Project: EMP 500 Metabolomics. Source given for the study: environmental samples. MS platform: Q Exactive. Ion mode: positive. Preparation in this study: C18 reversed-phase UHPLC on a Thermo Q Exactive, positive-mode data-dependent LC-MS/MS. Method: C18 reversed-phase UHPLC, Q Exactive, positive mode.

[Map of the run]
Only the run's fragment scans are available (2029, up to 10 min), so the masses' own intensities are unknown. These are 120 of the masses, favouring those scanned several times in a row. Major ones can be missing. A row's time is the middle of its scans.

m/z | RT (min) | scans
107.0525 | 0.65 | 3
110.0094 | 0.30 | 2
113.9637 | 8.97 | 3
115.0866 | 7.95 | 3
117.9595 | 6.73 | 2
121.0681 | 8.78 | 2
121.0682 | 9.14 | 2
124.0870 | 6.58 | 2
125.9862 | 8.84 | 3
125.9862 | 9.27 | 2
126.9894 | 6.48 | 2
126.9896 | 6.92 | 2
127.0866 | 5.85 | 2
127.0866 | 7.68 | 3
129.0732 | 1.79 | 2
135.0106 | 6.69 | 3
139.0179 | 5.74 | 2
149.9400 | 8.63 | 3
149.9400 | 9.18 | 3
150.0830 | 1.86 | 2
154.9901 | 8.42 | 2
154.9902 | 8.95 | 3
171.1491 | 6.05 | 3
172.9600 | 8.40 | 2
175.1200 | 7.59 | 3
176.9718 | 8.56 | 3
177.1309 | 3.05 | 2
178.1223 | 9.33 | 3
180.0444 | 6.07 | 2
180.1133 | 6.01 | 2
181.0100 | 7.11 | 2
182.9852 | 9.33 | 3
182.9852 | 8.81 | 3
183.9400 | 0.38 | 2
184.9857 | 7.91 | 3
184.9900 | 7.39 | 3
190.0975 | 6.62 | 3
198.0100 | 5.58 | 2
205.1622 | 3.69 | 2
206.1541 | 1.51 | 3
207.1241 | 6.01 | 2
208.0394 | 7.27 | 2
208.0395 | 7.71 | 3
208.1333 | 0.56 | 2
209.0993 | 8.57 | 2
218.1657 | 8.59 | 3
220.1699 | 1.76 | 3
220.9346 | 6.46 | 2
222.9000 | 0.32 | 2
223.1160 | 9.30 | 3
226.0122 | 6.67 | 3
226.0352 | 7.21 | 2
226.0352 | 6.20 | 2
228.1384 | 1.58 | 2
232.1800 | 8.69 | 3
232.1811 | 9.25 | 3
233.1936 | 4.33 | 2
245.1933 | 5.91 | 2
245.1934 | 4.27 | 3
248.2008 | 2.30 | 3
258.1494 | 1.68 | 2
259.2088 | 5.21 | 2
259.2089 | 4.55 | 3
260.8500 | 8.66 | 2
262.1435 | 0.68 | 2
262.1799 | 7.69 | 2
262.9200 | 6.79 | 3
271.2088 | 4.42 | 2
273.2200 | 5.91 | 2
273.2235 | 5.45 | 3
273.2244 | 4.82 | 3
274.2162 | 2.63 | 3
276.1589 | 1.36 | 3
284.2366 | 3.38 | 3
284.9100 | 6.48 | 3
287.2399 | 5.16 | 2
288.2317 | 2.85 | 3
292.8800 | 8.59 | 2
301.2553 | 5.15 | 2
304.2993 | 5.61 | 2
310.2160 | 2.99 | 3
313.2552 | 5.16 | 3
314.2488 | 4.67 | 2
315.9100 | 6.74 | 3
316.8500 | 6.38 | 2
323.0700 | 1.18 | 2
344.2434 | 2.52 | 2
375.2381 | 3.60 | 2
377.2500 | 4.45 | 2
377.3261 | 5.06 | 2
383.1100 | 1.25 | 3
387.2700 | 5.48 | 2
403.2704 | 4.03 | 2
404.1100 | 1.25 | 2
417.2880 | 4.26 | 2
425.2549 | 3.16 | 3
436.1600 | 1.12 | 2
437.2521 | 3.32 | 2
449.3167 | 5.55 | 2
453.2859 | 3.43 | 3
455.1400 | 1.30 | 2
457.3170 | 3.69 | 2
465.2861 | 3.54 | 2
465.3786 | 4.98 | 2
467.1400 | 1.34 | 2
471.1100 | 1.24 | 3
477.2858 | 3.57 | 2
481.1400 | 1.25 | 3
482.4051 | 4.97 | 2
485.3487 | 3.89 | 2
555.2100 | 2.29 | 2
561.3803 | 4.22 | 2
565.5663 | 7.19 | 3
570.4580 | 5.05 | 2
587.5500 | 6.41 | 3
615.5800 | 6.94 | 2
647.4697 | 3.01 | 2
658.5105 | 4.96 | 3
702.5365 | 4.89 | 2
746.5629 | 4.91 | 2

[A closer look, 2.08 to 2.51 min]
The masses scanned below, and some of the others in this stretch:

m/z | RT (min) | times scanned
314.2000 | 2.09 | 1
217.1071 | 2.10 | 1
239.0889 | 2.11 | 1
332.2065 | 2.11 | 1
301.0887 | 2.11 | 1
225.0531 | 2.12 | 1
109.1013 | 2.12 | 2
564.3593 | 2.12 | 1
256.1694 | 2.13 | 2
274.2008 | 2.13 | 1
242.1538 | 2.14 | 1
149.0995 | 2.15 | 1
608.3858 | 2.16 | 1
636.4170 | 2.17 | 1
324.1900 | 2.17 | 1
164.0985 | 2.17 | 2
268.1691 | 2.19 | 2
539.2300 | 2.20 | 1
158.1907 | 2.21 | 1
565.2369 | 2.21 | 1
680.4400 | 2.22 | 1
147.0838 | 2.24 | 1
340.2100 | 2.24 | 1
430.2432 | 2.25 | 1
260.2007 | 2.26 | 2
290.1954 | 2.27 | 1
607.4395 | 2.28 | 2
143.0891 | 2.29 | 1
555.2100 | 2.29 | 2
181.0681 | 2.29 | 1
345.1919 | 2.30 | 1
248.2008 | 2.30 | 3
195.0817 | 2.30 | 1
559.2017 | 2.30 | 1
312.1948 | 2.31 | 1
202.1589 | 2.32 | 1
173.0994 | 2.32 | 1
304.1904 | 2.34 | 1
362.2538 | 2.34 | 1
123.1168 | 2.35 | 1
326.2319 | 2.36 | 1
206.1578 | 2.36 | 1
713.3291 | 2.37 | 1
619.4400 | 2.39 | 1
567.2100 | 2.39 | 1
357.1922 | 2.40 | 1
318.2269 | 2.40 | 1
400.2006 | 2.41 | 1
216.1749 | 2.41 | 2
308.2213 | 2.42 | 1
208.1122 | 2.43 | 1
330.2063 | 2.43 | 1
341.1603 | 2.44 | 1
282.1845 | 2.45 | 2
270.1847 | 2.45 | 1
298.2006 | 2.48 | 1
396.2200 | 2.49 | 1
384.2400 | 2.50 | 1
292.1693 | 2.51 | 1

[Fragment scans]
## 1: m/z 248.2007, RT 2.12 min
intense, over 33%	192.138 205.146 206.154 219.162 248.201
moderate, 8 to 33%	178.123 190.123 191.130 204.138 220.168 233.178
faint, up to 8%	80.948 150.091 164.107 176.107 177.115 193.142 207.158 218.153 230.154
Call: Ion C16H26NO+, likely [M+H]+ of C16H25NO; structure open.
Peaks: 150.091 C9H12NO+ (C7H14 lost) | 164.107 C10H14NO+ (C6H12 lost) | 176.107 C11H14NO+ (C5H12 lost) | 178.123 C11H16NO+ (C5H10 lost) | 190.123 C12H16NO+ (C4H10 lost) | 191.130 C12H17NO+• | 192.138 C12H18NO+ (C4H8 lost) | 204.138 C13H18NO+ (C3H8 lost) | 205.146 C13H19NO+• | 206.154 C13H20NO+ (C3H6 lost) | 218.153 C14H20NO+ (C2H6 lost) | 219.162 C14H21NO+• | 220.168 C14H22NO+ (C2H4 lost) | 233.178 C15H23NO+• | 248.201 precursor

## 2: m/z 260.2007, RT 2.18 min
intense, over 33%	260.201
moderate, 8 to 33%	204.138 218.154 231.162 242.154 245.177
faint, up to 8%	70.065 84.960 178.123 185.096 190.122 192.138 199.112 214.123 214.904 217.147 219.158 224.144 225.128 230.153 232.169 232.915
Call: Ion C17H26NO+, likely [M+H]+ of C17H25NO; structure open.
Peaks: 70.065 C4H8N+ | 178.123 C11H16NO+ (C6H10 lost) | 190.122 C12H16NO+ (C5H10 lost) | 192.138 C12H18NO+ (C5H8 lost) | 204.138 C13H18NO+ (C4H8 lost) | 217.147 C14H19NO+• | 218.154 C14H20NO+ (C3H6 lost) | 230.153 C15H20NO+ (C2H6 lost) | 231.162 C15H21NO+• | 232.169 C15H22NO+ (C2H4 lost) | 245.177 C16H23NO+• | 260.201 precursor

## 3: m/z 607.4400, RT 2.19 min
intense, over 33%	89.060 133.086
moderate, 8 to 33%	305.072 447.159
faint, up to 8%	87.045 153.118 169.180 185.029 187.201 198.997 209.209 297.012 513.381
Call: Best ion formula, uncertain: C32H63O10+.
Peaks: 87.045 C4H7O2+ | 89.060 C4H9O2+ | 133.086 C6H13O3+ | 185.029 C4H9O8+ | 513.381 C29H53O7+

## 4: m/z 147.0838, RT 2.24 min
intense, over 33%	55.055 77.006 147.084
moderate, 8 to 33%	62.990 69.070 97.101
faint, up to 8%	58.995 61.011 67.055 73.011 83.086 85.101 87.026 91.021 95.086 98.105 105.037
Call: Ion C7H15OS+, likely [M+H]+ of C7H14OS; structure open.
Peaks: 55.055 C4H7+ (C3H8OS lost) | 58.995 C2H3S+ (C5H12O lost) | 61.011 C2H5S+ (C5H10O lost) | 62.990 CH3OS+ (C6H12 lost) | 67.055 C5H7+ | 69.070 C5H9+ (C2H6OS lost) | 73.011 C3H5S+ (C4H10O lost) | 77.006 C2H5OS+ (C5H10 lost) | 85.101 C6H13+ (CH2OS lost) | 87.026 C4H7S+ (C3H8O lost) | 91.021 C3H7OS+ (C4H8 lost) | 95.086 C7H11+ | 97.101 C7H13+ (H2OS lost) | 147.084 precursor

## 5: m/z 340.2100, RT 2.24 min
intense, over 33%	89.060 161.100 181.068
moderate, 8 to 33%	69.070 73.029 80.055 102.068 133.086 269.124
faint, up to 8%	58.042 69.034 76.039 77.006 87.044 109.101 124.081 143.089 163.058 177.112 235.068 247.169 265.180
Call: Fragments with one fitting formula: 89.060 C4H9O2+, 87.044 C4H7O2+, 76.039 C2H6NO2+, 73.029 C3H5O2+, 69.070 C5H9+.

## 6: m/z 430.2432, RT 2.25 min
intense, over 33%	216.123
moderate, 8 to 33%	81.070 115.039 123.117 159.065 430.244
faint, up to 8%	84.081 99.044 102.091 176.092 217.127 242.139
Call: Likely COC(=O)CCC(=O)OCCN1C(C)(C)CC(OC(=O)CCC(=O)OC)CC1(C)C (C21H35NO8, [M+H]+).
Peaks: 81.070 C6H9+ | 84.081 C5H10N+ tetrahydropyridinium (piperidine type) | 99.044 C5H7O2+ | 102.091 C5H12NO+ | 115.039 C5H7O3+ | 123.117 C9H15+ | 159.065 C7H11O4+ | 176.092 C7H14NO4+ | 216.123 C10H18NO4+ | 430.244 precursor
Chance of each structure for C21H35NO8 [M+H]+: COC(=O)CCC(=O)OCCN1C(C)(C)CC(OC(=O)CCC(=O)OC)CC1(C)C (0.78) | other (0.22)

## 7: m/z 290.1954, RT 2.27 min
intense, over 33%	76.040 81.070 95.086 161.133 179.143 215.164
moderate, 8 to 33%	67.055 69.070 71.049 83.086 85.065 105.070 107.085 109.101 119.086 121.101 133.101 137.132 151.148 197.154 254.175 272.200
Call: Ion C14H28NO5+, likely [M+H]+ of C14H27NO5; structure open.
Peaks: 67.055 C5H7+ | 69.070 C5H9+ | 71.049 C4H7O+ | 76.040 C2H6NO2+ | 81.070 C6H9+ | 83.086 C6H11+ | 85.065 C5H9O+ | 95.086 C7H11+ | 105.070 C8H9+ | 107.085 C8H11+ | 109.101 C8H13+ | 119.086 C9H11+ | 121.101 C9H13+ | 133.101 C10H13+ | 137.132 C10H17+ | 151.148 C11H19+ | 161.133 C12H17+ | 179.143 C12H19O+ | 197.154 C12H21O2+ (C2H7NO3 lost) | 215.164 C12H23O3+ (C2H5NO2 lost) | 254.175 C14H24NO3+ (2 H2O lost)

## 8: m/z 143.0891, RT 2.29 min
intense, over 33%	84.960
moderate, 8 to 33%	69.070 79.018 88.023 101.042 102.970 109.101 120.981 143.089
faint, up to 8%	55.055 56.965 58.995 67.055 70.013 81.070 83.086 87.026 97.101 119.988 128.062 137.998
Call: Composition C8H15S+; not identified further. This ion alone may not settle the call. Some main peaks are unassigned, so the spectrum may be mixed.

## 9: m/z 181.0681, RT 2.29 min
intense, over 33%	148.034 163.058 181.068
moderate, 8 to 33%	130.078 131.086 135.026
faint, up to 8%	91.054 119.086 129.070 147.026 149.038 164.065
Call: Composition C10H13OS+; not identified further.
Peaks: 91.054 C7H7+ (C3H6OS lost) | 119.086 C9H11+ (CH2OS lost) | 129.070 C10H9+ | 130.078 C10H10+• | 131.086 C10H11+ (H2OS lost) | 135.026 C8H7S+ (C2H6O lost) | 148.034 C9H8S+• | 163.058 C10H11S+ (H2O lost) | 164.065 C10H12S+• | 181.068 precursor

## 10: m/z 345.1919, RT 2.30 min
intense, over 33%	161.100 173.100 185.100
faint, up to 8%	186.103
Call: Best ion formula, uncertain: C21H26N2NaO+. This ion alone may not settle the call. Some main peaks are unassigned, so the spectrum may be mixed.

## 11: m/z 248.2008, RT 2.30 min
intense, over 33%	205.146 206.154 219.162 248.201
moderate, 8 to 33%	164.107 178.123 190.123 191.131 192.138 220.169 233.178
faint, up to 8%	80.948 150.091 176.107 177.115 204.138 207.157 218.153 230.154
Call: Ion C16H26NO+, likely [M+H]+ of C16H25NO; structure open.
Peaks: 150.091 C9H12NO+ (C7H14 lost) | 164.107 C10H14NO+ (C6H12 lost) | 176.107 C11H14NO+ (C5H12 lost) | 178.123 C11H16NO+ (C5H10 lost) | 190.123 C12H16NO+ (C4H10 lost) | 191.131 C12H17NO+• | 192.138 C12H18NO+ (C4H8 lost) | 204.138 C13H18NO+ (C3H8 lost) | 205.146 C13H19NO+• | 206.154 C13H20NO+ (C3H6 lost) | 219.162 C14H21NO+• | 220.169 C14H22NO+ (C2H4 lost) | 233.178 C15H23NO+• | 248.201 precursor

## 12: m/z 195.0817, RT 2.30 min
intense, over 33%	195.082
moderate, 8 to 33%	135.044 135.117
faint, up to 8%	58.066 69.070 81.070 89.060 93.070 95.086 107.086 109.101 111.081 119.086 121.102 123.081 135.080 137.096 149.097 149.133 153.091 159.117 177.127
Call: Fragments with one fitting formula: 121.102 C9H13+, 119.086 C9H11+, 109.101 C8H13+, 89.060 C4H9O2+, 69.070 C5H9+, 58.066 C3H8N+.

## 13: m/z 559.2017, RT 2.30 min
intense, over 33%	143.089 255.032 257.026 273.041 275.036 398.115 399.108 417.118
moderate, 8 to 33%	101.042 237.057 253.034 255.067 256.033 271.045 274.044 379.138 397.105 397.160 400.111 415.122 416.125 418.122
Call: Mass differences fit C6H12O6 to 379.138.

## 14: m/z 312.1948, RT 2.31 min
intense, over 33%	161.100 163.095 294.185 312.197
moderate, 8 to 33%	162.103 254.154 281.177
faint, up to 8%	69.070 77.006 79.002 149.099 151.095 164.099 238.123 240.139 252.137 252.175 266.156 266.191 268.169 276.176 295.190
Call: Best ion formula, uncertain: C20H26NO2+. This scan alone may not settle the call.

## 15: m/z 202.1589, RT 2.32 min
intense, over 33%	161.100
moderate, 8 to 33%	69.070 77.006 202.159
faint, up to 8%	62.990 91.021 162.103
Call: Best ion formula, uncertain: C14H20N+. This scan alone may not settle the call. Some main peaks are unassigned, so the spectrum may be mixed.

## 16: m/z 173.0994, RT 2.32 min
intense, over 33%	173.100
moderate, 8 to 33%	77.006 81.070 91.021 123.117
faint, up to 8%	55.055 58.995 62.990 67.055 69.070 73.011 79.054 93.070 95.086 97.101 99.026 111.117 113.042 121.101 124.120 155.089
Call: Composition C9H17OS+; not identified further.
Peaks: 55.055 C4H7+ | 62.990 CH3OS+ | 67.055 C5H7+ | 69.070 C5H9+ | 73.011 C3H5S+ | 77.006 C2H5OS+ (C7H12 lost) | 79.054 C6H7+ | 81.070 C6H9+ (C3H8OS lost) | 91.021 C3H7OS+ (C6H10 lost) | 93.070 C7H9+ | 95.086 C7H11+ (C2H6OS lost) | 97.101 C7H13+ (C2H4OS lost) | 111.117 C8H15+ (CH2OS lost) | 121.101 C9H13+ | 123.117 C9H15+ (H2OS lost) | 173.100 precursor

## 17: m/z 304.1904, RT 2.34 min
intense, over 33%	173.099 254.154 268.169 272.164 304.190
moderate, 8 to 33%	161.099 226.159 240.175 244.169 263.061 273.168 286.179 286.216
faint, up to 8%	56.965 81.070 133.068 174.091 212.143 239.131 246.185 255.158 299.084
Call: Best ion formula, uncertain: C18H26NO3+.
Peaks: 81.070 C6H9+ | 174.091 C11H12NO+ | 212.143 C15H18N+ (C3H8O3 lost) | 226.159 C16H20N+ (C2H6O3 lost) | 240.175 C17H22N+ (CH2O2 + H2O lost) | 244.169 C16H22NO+ (C2H4O2 lost) | 246.185 C16H24NO+ (C2H2O2 lost) | 254.154 C17H20NO+ | 268.169 C18H22NO+ (2 H2O lost) | 272.164 C17H22NO2+ (CH4O lost) | 286.179 C18H24NO2+ (H2O lost) | 304.190 precursor

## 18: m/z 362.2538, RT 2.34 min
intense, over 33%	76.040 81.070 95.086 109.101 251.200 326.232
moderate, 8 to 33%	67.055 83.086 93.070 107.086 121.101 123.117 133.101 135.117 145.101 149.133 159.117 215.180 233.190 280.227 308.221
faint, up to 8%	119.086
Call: Ion C18H36NO6+, likely [M+H]+ of C18H35NO6; structure open.
Peaks: 67.055 C5H7+ | 76.040 C2H6NO2+ | 81.070 C6H9+ | 83.086 C6H11+ | 93.070 C7H9+ | 95.086 C7H11+ | 107.086 C8H11+ | 109.101 C8H13+ | 119.086 C9H11+ | 121.101 C9H13+ | 123.117 C9H15+ | 133.101 C10H13+ | 135.117 C10H15+ | 145.101 C11H13+ | 149.133 C11H17+ | 159.117 C12H15+ | 215.180 C16H23+ | 233.190 C16H25O+ | 251.200 C16H27O2+ | 280.227 C17H30NO2+ | 308.221 C18H30NO3+ (3 H2O lost) | 326.232 C18H32NO4+ (2 H2O lost)
Chance of each structure for C18H35NO6 [M+H]+: O=C(O)CNC(=O)CCCCCCCC(O)C(O)CCCCCCO (in silico) (0.16) | other (0.84)

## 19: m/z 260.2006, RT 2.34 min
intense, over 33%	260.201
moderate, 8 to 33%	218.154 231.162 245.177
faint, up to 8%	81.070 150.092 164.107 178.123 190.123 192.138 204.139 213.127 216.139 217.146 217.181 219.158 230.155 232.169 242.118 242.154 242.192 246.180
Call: Composition C17H26NO+; not identified further.
Peaks: 81.070 C6H9+ | 150.092 C9H12NO+ | 164.107 C10H14NO+ (C7H12 lost) | 178.123 C11H16NO+ (C6H10 lost) | 190.123 C12H16NO+ (C5H10 lost) | 192.138 C12H18NO+ (C5H8 lost) | 204.139 C13H18NO+ (C4H8 lost) | 216.139 C14H18NO+ (C3H8 lost) | 217.146 C14H19NO+• | 218.154 C14H20NO+ (C3H6 lost) | 230.155 C15H20NO+ (C2H6 lost) | 231.162 C15H21NO+• | 232.169 C15H22NO+ (C2H4 lost) | 242.192 C17H24N+ (H2O lost) | 245.177 C16H23NO+• | 260.201 precursor

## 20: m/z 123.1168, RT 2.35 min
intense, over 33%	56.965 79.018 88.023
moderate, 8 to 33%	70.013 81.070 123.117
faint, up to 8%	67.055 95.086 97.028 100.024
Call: Best ion formula, uncertain: C9H15+. Some main peaks are unassigned, so the spectrum may be mixed.

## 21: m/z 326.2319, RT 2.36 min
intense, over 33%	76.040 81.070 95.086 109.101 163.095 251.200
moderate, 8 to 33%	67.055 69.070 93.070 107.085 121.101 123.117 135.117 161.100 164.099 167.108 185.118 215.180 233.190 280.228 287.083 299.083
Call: Elutes with scan 18, and the two masses fit one molecule, C18H35NO6, as [M+H]+ there and [M+H-2H2O]+ here. Without that clue: A weak lead: FA 16:2;O amide of glycine, C18H31NO4, [M+H]+.
Peaks: 67.055 C5H7+ | 69.070 C5H9+ | 76.040 C2H6NO2+ | 81.070 C6H9+ | 93.070 C7H9+ | 95.086 C7H11+ | 107.085 C8H11+ | 109.101 C8H13+ | 121.101 C9H13+ | 123.117 C9H15+ | 135.117 C10H15+ | 167.108 C10H15O2+ | 185.118 C10H17O3+ | 215.180 C16H23+ | 233.190 C16H25O+ (C2H7NO3 lost) | 251.200 C16H27O2+ (C2H5NO2 lost) | 280.228 C17H30NO2+ (CH2O2 lost)

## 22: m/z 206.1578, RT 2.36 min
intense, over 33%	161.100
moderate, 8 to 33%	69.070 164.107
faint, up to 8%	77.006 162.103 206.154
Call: Mass differences fit C2H7N to 161.100. Ranked ion formulas (unconfirmed): C10H24NOS+ 0.31.

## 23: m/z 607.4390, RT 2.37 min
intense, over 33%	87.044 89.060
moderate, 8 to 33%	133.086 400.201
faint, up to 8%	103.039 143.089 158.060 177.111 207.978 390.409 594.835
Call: Fragments with one fitting formula: 133.086 C6H13O3+, 89.060 C4H9O2+, 87.044 C4H7O2+.

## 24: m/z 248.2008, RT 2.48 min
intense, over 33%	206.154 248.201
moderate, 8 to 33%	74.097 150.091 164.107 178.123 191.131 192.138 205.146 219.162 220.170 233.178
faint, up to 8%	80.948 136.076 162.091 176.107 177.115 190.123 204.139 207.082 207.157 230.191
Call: Ion C16H26NO+, likely [M+H]+ of C16H25NO; structure open.
Peaks: 74.097 C4H12N+ | 136.076 C8H10NO+ | 150.091 C9H12NO+ (C7H14 lost) | 162.091 C10H12NO+ (C6H14 lost) | 164.107 C10H14NO+ (C6H12 lost) | 176.107 C11H14NO+ (C5H12 lost) | 178.123 C11H16NO+ (C5H10 lost) | 190.123 C12H16NO+ (C4H10 lost) | 191.131 C12H17NO+• | 192.138 C12H18NO+ (C4H8 lost) | 204.139 C13H18NO+ (C3H8 lost) | 205.146 C13H19NO+• | 206.154 C13H20NO+ (C3H6 lost) | 219.162 C14H21NO+• | 220.170 C14H22NO+ (C2H4 lost) | 230.191 C16H24N+ (H2O lost) | 233.178 C15H23NO+• | 248.201 precursor

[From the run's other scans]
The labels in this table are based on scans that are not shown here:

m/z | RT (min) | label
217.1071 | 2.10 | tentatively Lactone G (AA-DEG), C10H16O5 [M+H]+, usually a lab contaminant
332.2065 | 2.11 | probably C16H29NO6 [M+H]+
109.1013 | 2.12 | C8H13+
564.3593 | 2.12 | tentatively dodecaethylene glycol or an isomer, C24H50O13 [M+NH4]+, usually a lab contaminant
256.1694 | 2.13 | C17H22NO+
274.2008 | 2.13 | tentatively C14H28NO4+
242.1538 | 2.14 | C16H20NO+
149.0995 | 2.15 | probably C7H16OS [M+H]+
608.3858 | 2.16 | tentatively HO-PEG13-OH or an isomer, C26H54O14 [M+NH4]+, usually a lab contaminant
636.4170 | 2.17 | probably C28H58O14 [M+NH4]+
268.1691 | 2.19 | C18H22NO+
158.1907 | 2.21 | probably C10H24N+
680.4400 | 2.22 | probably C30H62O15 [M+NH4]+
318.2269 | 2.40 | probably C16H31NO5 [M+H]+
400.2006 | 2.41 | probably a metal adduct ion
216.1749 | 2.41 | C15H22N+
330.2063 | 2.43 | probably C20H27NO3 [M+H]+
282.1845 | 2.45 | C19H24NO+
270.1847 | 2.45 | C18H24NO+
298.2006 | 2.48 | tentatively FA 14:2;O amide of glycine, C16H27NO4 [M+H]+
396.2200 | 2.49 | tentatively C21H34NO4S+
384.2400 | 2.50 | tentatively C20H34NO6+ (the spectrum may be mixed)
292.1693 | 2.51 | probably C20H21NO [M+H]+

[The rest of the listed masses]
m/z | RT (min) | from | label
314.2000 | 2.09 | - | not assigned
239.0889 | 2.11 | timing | probably [M+Na]+ of the molecule that gives 217.1071 (tentatively Lactone G (AA-DEG)), usually a lab contaminant
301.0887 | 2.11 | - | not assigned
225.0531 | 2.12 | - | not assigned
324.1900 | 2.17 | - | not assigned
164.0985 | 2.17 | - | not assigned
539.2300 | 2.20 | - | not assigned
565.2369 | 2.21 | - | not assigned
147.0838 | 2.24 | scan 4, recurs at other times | probably C7H14OS [M+H]+ (perhaps background, or a peak's tail)
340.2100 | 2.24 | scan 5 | not assigned
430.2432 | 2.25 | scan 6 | likely COC(=O)CCC(=O)OCCN1C(C)(C)CC(OC(=O)CCC(=O)OC)CC1(C)C, C21H35NO8 [M+H]+, usually a lab contaminant
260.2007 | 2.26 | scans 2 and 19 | probably C17H25NO [M+H]+
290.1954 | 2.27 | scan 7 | probably C14H27NO5 [M+H]+
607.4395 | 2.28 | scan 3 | tentatively C32H63O10+
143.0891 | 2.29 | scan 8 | probably C8H15S+ (the spectrum may be mixed)
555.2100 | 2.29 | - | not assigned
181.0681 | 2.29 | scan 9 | C10H13OS+
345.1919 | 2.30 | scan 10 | tentatively C21H26N2NaO+ (the spectrum may be mixed)
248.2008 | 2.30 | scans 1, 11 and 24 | probably C16H25NO [M+H]+
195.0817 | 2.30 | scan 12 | not assigned
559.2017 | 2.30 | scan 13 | not assigned
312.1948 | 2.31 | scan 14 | tentatively C20H26NO2+
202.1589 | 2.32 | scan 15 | tentatively C14H20N+ (the spectrum may be mixed)
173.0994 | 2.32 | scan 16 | C9H17OS+
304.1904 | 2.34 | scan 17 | tentatively C18H26NO3+
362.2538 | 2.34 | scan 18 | probably C18H35NO6 [M+H]+
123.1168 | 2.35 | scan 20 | tentatively C9H15+ (the spectrum may be mixed)
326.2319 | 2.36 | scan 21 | tentatively FA 16:2;O amide of glycine, C18H31NO4 [M+H]+
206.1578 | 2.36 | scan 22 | not assigned
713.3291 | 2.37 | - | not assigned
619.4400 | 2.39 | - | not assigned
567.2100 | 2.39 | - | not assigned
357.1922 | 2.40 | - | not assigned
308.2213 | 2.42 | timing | probably [M+H-H2O]+ of the molecule that gives 326.2319 (tentatively FA 16:2;O amide of glycine)
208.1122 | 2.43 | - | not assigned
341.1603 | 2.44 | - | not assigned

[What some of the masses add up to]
- At 2.10 min, 2 masses probably come from one molecule, tentatively Lactone G (AA-DEG) (C10H16O5), usually a lab contaminant: 217.1071 [M+H]+ and 239.0889 [M+Na]+.
- At 2.36 min, 2 masses probably come from one molecule, tentatively FA 16:2;O amide of glycine (C18H31NO4): 326.2319 [M+H]+ and 308.2213 [M+H-H2O]+.